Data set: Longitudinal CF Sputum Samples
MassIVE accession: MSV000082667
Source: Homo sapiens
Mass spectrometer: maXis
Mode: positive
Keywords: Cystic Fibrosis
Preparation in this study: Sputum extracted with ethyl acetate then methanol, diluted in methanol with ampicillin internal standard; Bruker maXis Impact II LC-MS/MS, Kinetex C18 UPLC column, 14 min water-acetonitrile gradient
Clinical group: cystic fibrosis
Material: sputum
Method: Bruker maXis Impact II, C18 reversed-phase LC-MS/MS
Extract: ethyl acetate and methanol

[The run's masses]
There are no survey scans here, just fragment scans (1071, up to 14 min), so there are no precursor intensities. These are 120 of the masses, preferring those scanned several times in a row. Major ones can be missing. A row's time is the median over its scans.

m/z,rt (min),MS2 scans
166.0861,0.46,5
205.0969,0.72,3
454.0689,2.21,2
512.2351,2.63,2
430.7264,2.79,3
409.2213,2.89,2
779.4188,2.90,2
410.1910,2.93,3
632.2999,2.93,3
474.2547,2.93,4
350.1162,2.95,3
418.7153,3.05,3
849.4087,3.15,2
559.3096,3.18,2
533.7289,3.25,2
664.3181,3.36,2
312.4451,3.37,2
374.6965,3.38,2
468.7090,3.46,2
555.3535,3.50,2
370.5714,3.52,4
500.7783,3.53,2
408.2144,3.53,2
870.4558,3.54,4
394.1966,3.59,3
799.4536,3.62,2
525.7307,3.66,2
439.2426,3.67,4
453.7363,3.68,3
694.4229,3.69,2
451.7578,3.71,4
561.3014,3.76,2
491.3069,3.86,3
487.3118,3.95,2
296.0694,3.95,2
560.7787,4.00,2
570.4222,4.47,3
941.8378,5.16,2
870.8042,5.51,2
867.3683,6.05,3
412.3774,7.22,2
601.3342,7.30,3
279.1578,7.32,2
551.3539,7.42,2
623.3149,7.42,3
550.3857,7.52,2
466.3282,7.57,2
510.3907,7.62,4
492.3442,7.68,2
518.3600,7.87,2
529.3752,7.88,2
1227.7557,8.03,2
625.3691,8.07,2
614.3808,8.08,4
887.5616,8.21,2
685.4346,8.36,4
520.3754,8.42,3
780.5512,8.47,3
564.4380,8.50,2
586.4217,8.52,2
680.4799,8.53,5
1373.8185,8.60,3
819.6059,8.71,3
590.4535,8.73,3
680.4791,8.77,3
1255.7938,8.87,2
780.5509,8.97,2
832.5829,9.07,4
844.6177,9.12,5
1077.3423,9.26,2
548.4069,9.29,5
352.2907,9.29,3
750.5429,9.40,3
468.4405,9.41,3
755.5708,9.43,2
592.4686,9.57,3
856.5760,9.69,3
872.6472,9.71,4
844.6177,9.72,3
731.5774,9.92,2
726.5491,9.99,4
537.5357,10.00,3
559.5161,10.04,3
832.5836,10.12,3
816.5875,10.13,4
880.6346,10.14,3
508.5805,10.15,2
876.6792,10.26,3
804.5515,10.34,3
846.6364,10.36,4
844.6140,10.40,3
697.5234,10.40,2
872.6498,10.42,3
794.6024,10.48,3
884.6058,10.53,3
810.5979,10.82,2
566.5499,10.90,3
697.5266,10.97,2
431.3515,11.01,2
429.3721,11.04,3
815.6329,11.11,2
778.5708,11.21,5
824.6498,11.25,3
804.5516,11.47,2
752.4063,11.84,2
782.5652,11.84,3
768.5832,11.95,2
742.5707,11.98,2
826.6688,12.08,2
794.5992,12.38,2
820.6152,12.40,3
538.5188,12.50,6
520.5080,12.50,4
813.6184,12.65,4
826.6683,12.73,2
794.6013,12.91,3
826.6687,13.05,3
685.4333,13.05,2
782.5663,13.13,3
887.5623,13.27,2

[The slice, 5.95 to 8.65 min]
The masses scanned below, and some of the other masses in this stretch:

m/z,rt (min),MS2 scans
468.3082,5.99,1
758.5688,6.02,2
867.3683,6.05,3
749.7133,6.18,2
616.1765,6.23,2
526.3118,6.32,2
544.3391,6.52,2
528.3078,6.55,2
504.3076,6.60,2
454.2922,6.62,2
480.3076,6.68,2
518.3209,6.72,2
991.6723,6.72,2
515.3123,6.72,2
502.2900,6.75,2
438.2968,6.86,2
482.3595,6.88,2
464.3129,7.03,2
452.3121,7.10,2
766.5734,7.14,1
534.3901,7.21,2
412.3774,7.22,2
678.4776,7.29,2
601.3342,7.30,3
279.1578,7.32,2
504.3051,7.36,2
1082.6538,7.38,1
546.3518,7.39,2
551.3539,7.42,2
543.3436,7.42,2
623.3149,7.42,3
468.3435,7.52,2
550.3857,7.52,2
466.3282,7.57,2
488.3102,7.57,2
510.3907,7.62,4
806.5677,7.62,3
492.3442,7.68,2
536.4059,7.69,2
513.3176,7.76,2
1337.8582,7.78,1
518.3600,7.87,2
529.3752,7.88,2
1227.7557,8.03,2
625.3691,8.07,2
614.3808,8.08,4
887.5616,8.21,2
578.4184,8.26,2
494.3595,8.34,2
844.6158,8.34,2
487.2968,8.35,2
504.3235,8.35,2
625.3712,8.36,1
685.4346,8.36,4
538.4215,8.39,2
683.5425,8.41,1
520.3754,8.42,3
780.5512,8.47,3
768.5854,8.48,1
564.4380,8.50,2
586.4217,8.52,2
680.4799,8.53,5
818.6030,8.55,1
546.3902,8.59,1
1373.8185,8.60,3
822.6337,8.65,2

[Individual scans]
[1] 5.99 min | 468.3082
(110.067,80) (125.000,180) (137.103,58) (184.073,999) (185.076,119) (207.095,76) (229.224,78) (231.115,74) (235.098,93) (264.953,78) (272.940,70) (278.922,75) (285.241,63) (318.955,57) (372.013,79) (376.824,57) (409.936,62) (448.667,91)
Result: Composition C22H47NO7P+; not identified further. Estimated probability 0.96. Class: Glycerophospholipids.
Assigned peaks:
125.000: C2H6O4P+
231.115: C11H20O3P+

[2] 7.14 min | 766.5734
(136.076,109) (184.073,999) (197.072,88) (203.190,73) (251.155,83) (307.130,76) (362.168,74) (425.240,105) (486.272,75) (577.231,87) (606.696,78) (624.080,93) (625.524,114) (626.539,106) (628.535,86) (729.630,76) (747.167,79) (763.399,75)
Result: Ion formula probably C44H81NO7P+. Estimated probability 0.86. Class: Glycerophospholipids.
Assigned peaks:
136.076: C8H10NO+
307.130: C13H24O6P+

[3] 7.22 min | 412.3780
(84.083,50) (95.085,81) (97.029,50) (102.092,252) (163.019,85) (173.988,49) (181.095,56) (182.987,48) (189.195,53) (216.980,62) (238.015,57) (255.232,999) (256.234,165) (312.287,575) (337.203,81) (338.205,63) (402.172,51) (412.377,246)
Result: Composition C25H50NO3+; not identified further. Estimated probability 0.94.
Assigned peaks:
95.085: C7H11+
97.029: C5H5O2+
102.092: C5H12NO+
255.232: C16H31O2+
412.377: precursor

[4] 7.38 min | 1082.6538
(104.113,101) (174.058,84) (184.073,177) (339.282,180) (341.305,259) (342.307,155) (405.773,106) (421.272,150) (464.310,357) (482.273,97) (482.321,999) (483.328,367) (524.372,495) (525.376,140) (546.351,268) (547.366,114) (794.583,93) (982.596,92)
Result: Ion formula probably C49H88N13O14+. Estimated probability 0.63.
Assigned peaks:
339.282: C12H35N8O3+
341.305: C21H41O3+
342.307: C15H36N9+

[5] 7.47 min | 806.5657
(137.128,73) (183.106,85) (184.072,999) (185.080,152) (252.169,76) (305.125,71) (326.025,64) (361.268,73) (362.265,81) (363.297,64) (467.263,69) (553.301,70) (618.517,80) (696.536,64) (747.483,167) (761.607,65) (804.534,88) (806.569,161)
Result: PC 38:6, C46H80NO8P, [M+H]+; phosphatidylcholine by its class-specific fragments.

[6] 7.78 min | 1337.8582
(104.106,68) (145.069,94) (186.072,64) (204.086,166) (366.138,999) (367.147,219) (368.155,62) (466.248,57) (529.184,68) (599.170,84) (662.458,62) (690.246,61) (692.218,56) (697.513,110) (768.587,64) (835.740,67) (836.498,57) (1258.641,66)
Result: Ion formula probably C68H125N2O23+. This scan alone may not settle the call. Estimated probability 0.73.
Assigned peaks:
104.106: C5H14NO+
204.086: C8H14NO5+
366.138: C14H24NO10+
367.147: C29H19+
368.155: C14H26NO10+
835.740: C52H99O7+
Chance of each structure for C68H124N2O23 [M+H]+:
Gb4Cer d18:1/24:1, CCCCCCCCC=CCCCCCCCCCCCCCC(=O)NC(COC1OC(CO)C(OC2OC(CO)C(OC3OC(CO)C(O)C(OC4OC(CO)C(O)C(O)C4NC(C)=O)C3O)C(O)C2O)C(O)C1O)C(O)C=CCCCCCCCCCCCCC (0.09)
GA1 d20:0/22:2, CCCCCC=CCC=CCCCCCCCCCCCC(=O)NC(COC1OC(CO)C(OC2OC(CO)C(OC3OC(CO)C(O)C(OC4OC(CO)C(O)C(O)C4O)C3NC(C)=O)C(O)C2O)C(O)C1O)C(O)CCCCCCCCCCCCCCCCC (0.06)
GA1 d18:1/24:1, CCCCCCCCC=CCCCCCCCCCCCCCC(=O)NC(COC1OC(CO)C(OC2OC(CO)C(OC3OC(CO)C(O)C(OC4OC(CO)C(O)C(O)C4O)C3NC(C)=O)C(O)C2O)C(O)C1O)C(O)C=CCCCCCCCCCCCCC (0.06)
CCCCCCCCC=CCCCCCCCCCCCCCC(=O)NC(COC1OC(CO)C(OC2OC(CO)C(O)C(OC3OC(CO)C(OC4OC(CO)C(O)C(O)C4O)C(O)C3NC(C)=O)C2O)C(O)C1O)C(O)C=CCCCCCCCCCCCCC (0.03)
GA1 d20:1/22:1, CCCCCCCCC=CCCCCCCCCCCCC(=O)NC(COC1OC(CO)C(OC2OC(CO)C(OC3OC(CO)C(O)C(OC4OC(CO)C(O)C(O)C4O)C3NC(C)=O)C(O)C2O)C(O)C1O)C(O)C=CCCCCCCCCCCCCCCC (0.03)
none of these (0.73)

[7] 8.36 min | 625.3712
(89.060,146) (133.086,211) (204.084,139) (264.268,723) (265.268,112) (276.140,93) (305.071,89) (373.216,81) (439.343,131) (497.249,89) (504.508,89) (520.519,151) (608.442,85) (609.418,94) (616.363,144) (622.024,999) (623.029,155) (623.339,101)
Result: Fragments with one fitting formula: 133.086 C6H13O3+, 89.060 C4H9O2+.

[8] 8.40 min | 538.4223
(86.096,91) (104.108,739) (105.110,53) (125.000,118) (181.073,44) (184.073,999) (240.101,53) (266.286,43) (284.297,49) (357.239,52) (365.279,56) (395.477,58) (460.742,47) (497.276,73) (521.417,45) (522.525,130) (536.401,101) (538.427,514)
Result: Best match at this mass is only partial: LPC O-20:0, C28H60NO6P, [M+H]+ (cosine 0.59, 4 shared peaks). Formula candidates: C28H61NO6P+, score 0.48. Fragments with one fitting formula: 104.108 C5H14NO+, 86.096 C5H12N+.

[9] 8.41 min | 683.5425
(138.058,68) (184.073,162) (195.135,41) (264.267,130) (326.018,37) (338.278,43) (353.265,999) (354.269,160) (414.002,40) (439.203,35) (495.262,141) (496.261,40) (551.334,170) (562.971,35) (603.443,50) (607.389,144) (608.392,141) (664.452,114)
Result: Composition C38H76NaO8+; not identified further. This scan alone may not settle the call. Estimated probability 0.93.
Assigned peaks:
195.135: C10H20NaO2+
353.265: C19H38NaO4+

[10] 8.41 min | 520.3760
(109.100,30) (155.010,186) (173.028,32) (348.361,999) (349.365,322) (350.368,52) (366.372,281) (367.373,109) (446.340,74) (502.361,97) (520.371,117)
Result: Ion formula probably C27H55NO6P+. This scan alone may not settle the call.

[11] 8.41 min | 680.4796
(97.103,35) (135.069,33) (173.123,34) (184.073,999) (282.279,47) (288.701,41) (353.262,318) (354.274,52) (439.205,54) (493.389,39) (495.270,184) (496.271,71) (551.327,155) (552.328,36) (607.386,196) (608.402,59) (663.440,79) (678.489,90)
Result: Ion formula probably C42H67NO4P+. This scan alone may not settle the call. Estimated probability 0.89.
Assigned peaks:
282.279: C18H36NO+
439.205: C26H32O4P+
551.327: C34H48O4P+

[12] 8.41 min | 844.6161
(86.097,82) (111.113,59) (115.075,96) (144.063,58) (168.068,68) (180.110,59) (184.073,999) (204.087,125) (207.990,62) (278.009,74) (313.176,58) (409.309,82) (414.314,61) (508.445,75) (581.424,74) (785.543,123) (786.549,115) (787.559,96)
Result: A weak lead: PC O-42:8, C50H86NO7P, [M+H]+. This scan alone may not settle the call. Estimated probability 0.69.
Assigned peaks:
86.097: C5H12N+
115.075: C6H11O2+
313.176: C13H30O6P+
414.314: C23H45NO3P+

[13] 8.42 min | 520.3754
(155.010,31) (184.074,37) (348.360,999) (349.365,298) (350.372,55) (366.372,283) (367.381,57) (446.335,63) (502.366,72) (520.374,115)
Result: Ion formula probably C27H55NO6P+. This scan alone may not settle the call.

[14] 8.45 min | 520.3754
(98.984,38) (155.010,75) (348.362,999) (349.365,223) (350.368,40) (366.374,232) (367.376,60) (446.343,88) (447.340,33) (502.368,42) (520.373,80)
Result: Probably LPE O-22:2, C27H54NO6P, as [M+H]+. Estimated probability 0.89.
Assigned peaks:
155.010: C3H8O5P+
348.362: C24H46N+
366.374: C24H48NO+
502.368: C27H53NO5P+ (H2O lost)
520.373: precursor

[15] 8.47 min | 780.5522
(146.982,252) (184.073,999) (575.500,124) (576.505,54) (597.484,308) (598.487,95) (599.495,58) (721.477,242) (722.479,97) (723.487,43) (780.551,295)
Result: Ion formula probably C42H80NNaO8P+. Estimated probability 0.62. Class: Glycerophospholipids.
Assigned peaks:
146.982: C2H5NaO4P+
575.500: C35H68NaO4+
721.477: C39H71NaO8P+ (C3H9N lost)
780.551: precursor

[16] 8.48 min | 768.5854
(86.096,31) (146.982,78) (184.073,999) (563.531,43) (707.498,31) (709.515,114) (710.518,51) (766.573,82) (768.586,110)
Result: Ion formula probably C44H83NO7P+. This scan alone may not settle the call. Estimated probability 0.67.
Assigned peaks:
709.515: C41H74O7P+ (C3H9N lost)
768.586: precursor

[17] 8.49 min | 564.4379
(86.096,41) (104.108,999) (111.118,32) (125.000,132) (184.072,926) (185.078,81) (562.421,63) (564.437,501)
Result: A weak lead: LPC O-22:1, C30H62NO6P, [M+H]+. Estimated probability 0.94.
Assigned peaks:
86.096: C5H12N+
104.108: C5H14NO+
125.000: C2H6O4P+
564.437: precursor

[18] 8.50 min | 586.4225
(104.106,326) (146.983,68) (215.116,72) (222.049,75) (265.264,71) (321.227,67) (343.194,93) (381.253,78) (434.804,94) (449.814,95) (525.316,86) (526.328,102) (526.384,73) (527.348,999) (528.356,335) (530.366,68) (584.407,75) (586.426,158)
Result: Comes out with scan 17, and the two masses fit one molecule, C30H62NO6P, as [M+H]+ there and [M+Na]+ here. A weak lead: LPC O-22:1, C30H62NO6P, [M+Na]+. This scan alone may not settle the call. Estimated probability 0.67.
Assigned peaks:
381.253: C20H39NaO3P+
527.348: C27H53NaO6P+ (C3H9N lost)
586.426: precursor

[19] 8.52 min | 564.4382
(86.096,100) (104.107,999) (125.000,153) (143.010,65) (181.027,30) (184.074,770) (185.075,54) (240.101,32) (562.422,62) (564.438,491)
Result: A weak lead: LPC O-22:1, C30H62NO6P, [M+H]+. Estimated probability 0.93.
Assigned peaks:
86.096: C5H12N+
104.107: C5H14NO+
125.000: C2H6O4P+
143.010: C2H8O5P+
564.438: precursor

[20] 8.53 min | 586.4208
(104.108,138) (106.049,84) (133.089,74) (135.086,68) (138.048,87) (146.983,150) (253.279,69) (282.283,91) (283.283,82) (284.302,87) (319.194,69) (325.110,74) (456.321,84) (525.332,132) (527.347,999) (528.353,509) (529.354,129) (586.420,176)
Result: Elutes with scan 17, and the two masses fit one molecule, C30H62NO6P, as [M+H]+ there and [M+Na]+ here. Probably LPC O-22:1, C30H62NO6P, as [M+Na]+. Estimated probability 0.73.
Assigned peaks:
104.108: C5H14NO+
106.049: C3H8NO3+
456.321: C23H48NNaO4P+
527.347: C27H53NaO6P+ (C3H9N lost)
586.420: precursor

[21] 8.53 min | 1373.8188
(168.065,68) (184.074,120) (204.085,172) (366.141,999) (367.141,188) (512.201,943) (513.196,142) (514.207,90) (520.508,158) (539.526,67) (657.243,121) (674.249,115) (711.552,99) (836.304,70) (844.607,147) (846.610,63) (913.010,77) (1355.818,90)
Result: Ion formula probably C66H121N2O27+. This scan alone may not settle the call. Estimated probability 0.73.
Assigned peaks:
168.065: C8H10NO3+
366.141: C14H24NO10+
367.141: C21H21NO5+•
512.201: C38H26NO+

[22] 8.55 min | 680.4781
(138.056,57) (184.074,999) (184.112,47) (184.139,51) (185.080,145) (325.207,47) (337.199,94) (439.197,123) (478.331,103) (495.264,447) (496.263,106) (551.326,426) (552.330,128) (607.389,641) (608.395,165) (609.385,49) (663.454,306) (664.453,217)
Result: Composition C42H67NO4P+; not identified further. Estimated probability 0.91.
Assigned peaks:
184.112: C13H14N+
495.264: C30H40O4P+
496.263: C29H39NO4P+
607.389: C38H56O4P+ (C4H11N lost)
663.454: C42H64O4P+ (NH3 lost)

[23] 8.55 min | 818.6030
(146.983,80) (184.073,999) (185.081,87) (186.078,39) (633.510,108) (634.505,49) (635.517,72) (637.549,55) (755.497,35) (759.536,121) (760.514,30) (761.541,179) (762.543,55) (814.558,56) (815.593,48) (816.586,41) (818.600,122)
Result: Likely formula C48H84NO7P ([M+H]+, ion C48H85NO7P+). Estimated probability 0.81. Class: Glycerophospholipids.
Assigned peaks:
185.081: C9H13O4+
759.536: C45H76O7P+ (C3H9N lost)
818.600: precursor

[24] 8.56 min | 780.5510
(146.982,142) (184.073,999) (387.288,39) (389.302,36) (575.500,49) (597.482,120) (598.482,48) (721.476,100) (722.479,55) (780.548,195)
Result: Ion formula probably C42H80NNaO8P+. Estimated probability 0.62. Class: Glycerophospholipids.
Assigned peaks:
146.982: C2H5NaO4P+
575.500: C35H68NaO4+
721.476: C39H71NaO8P+ (C3H9N lost)
780.548: precursor

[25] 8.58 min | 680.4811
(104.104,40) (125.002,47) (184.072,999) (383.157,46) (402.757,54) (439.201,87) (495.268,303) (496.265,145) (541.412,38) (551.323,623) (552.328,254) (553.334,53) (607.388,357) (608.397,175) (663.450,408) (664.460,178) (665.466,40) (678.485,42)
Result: Composition C42H67NO4P+; not identified further.

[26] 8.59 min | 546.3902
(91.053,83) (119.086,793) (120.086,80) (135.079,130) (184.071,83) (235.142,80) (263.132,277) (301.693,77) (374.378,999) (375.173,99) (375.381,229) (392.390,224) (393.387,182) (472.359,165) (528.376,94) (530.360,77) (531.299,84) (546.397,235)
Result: Fragments with one fitting formula: 119.086 C9H11+.

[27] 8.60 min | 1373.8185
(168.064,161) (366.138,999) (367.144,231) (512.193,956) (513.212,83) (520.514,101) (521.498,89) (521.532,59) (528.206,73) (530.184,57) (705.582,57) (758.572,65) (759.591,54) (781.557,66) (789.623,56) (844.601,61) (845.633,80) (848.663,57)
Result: Ion formula probably C66H121N2O27+. This scan alone may not settle the call. Estimated probability 0.70.
Assigned peaks:
366.138: C24H18N2O2+•
512.193: C27H30NO9+

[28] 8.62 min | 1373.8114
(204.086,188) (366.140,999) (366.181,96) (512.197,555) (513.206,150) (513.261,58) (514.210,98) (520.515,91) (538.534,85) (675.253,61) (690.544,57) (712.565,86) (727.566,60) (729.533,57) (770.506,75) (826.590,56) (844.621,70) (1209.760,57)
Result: Likely formula C66H120N2O27 ([M+H]+, ion C66H121N2O27+). Estimated probability 0.74. Class: Sphingolipids.
Assigned peaks:
204.086: C8H14NO5+
366.140: C14H24NO10+
512.197: C20H34NO14+
513.261: C28H37N2O7+
Chance of each structure for C66H120N2O27 [M+H]+:
Fuc-GA1 d18:0/16:1, CCCCCCC=CCCCCCCCC(=O)NC(COC1OC(CO)C(OC2OC(CO)C(OC3OC(CO)C(O)C(OC4OC(CO)C(O)C(O)C4OC4OC(C)C(O)C(O)C4O)C3NC(C)=O)C(O)C2O)C(O)C1O)C(O)CCCCCCCCCCCCCCC (0.08)
CCCCCCCCCCCCCC=CC(O)C(COC1OC(CO)C(OC2OC(CO)C(O)C(OC3OC(CO)C(OC4OC(CO)C(O)C(O)C4O)C(OC4OC(C)C(O)C(O)C4O)C3NC(C)=O)C2O)C(O)C1O)NC(=O)CCCCCCCCCCCCCCC (0.04)
Fuc-GA1 d20:0/14:1, CCCCC=CCCCCCCCC(=O)NC(COC1OC(CO)C(OC2OC(CO)C(OC3OC(CO)C(O)C(OC4OC(CO)C(O)C(O)C4OC4OC(C)C(O)C(O)C4O)C3NC(C)=O)C(O)C2O)C(O)C1O)C(O)CCCCCCCCCCCCCCCCC (0.04)
Fuc-GA1 d20:1/14:0, CCCCCCCCCCCCCCCC=CC(O)C(COC1OC(CO)C(OC2OC(CO)C(OC3OC(CO)C(O)C(OC4OC(CO)C(O)C(O)C4OC4OC(C)C(O)C(O)C4O)C3NC(C)=O)C(O)C2O)C(O)C1O)NC(=O)CCCCCCCCCCCCC (0.03)
none of these (0.81)

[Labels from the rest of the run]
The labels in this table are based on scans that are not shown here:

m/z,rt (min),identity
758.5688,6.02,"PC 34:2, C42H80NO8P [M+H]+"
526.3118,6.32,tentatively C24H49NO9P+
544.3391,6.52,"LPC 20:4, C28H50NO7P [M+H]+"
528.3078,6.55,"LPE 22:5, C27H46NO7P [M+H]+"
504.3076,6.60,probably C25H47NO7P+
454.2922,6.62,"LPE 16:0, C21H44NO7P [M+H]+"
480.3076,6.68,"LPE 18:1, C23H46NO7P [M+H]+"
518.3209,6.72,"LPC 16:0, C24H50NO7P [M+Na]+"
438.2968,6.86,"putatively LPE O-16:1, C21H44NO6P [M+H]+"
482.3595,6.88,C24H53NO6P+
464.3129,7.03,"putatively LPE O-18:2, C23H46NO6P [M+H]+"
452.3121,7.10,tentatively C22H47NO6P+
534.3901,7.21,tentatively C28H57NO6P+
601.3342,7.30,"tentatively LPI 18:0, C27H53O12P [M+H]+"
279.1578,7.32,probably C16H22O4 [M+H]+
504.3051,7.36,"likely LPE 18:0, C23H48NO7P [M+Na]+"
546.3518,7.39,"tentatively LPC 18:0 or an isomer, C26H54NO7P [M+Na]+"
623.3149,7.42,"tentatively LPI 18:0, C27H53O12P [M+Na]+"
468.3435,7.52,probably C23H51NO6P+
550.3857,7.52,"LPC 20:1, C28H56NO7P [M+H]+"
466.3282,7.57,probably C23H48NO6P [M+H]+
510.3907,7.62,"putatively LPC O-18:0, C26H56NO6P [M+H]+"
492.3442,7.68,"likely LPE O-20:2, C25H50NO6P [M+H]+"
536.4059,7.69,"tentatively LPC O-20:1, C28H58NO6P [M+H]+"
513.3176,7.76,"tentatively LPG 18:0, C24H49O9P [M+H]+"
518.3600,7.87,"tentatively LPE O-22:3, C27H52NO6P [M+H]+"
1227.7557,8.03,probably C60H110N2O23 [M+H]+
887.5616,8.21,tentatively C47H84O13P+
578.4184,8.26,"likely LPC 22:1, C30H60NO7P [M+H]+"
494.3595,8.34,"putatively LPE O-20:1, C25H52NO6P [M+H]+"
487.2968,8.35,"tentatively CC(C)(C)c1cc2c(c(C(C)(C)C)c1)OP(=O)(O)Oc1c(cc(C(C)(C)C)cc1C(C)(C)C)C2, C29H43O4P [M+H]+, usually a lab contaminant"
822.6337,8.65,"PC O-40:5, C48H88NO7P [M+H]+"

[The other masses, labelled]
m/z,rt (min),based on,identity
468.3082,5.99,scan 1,C22H47NO7P+
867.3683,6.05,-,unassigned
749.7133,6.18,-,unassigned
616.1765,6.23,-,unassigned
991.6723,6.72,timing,probably [2M+H]+ of the molecule that gives 518.3209 (LPC 16:0)
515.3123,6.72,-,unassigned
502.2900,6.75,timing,probably [M+Na]+ of the molecule that gives 480.3076 (LPE 18:1)
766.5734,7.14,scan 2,tentatively C44H81NO7P+
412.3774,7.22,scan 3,C25H50NO3+
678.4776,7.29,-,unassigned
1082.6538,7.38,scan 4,tentatively C49H88N13O14+
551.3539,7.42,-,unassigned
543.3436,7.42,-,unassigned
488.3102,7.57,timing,probably [M+Na]+ of the molecule that gives 466.3282 (C23H48NO6P)
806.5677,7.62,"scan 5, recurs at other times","PC 38:6, C46H80NO8P [M+H]+ (perhaps background, or a peak's tail)"
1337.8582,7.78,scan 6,tentatively C68H125N2O23+
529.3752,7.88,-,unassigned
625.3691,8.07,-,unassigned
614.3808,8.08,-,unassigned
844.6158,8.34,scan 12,"tentatively PC O-42:8, C50H86NO7P [M+H]+"
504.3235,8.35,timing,"probably [M+NH4]+ of the molecule that gives 487.2968 (C29H43O4P), usually a lab contaminant"
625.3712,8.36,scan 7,unassigned
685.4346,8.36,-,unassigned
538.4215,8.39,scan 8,unassigned
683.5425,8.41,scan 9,probably C38H76NaO8+
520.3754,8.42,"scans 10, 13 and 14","likely LPE O-22:2, C27H54NO6P [M+H]+"
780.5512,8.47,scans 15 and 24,tentatively C42H80NNaO8P+
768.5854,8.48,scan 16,tentatively C44H83NO7P+
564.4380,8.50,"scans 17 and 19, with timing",probably [M+H]+ of the molecule that gives 586.4217 (likely LPC O-22:1)
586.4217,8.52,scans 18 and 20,"likely LPC O-22:1, C30H62NO6P [M+Na]+"
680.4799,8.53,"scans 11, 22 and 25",tentatively C42H67NO4P+
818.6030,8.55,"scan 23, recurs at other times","probably C48H84NO7P [M+H]+ (perhaps background, or a peak's tail)"
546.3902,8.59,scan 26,unassigned
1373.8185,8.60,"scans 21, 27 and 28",probably C66H120N2O27 [M+H]+

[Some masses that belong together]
- At 6.68 min, 2 masses probably come from one molecule, LPE 18:1 (C23H46NO7P): 480.3076 [M+H]+ and 502.2900 [M+Na]+.
- At 6.72 min, 2 masses probably come from one molecule, LPC 16:0 (C24H50NO7P): 518.3209 [M+Na]+ and 991.6723 [2M+H]+.
- At 7.57 min, 2 masses probably come from one molecule, C23H48NO6P: 466.3282 [M+H]+ and 488.3102 [M+Na]+.
- At 8.35 min, 2 masses probably come from one molecule, tentatively CC(C)(C)c1cc2c(c(C(C)(C)C)c1)OP(=O)(O)Oc1c(cc(C(C)(C)C)cc1C(C)(C)C)C2 (C29H43O4P), usually a lab contaminant: 487.2968 [M+H]+ and 504.3235 [M+NH4]+.
- At 8.52 min, 2 masses probably come from one molecule, likely LPC O-22:1 (C30H62NO6P): 586.4217 [M+Na]+ and 564.4380 [M+H]+.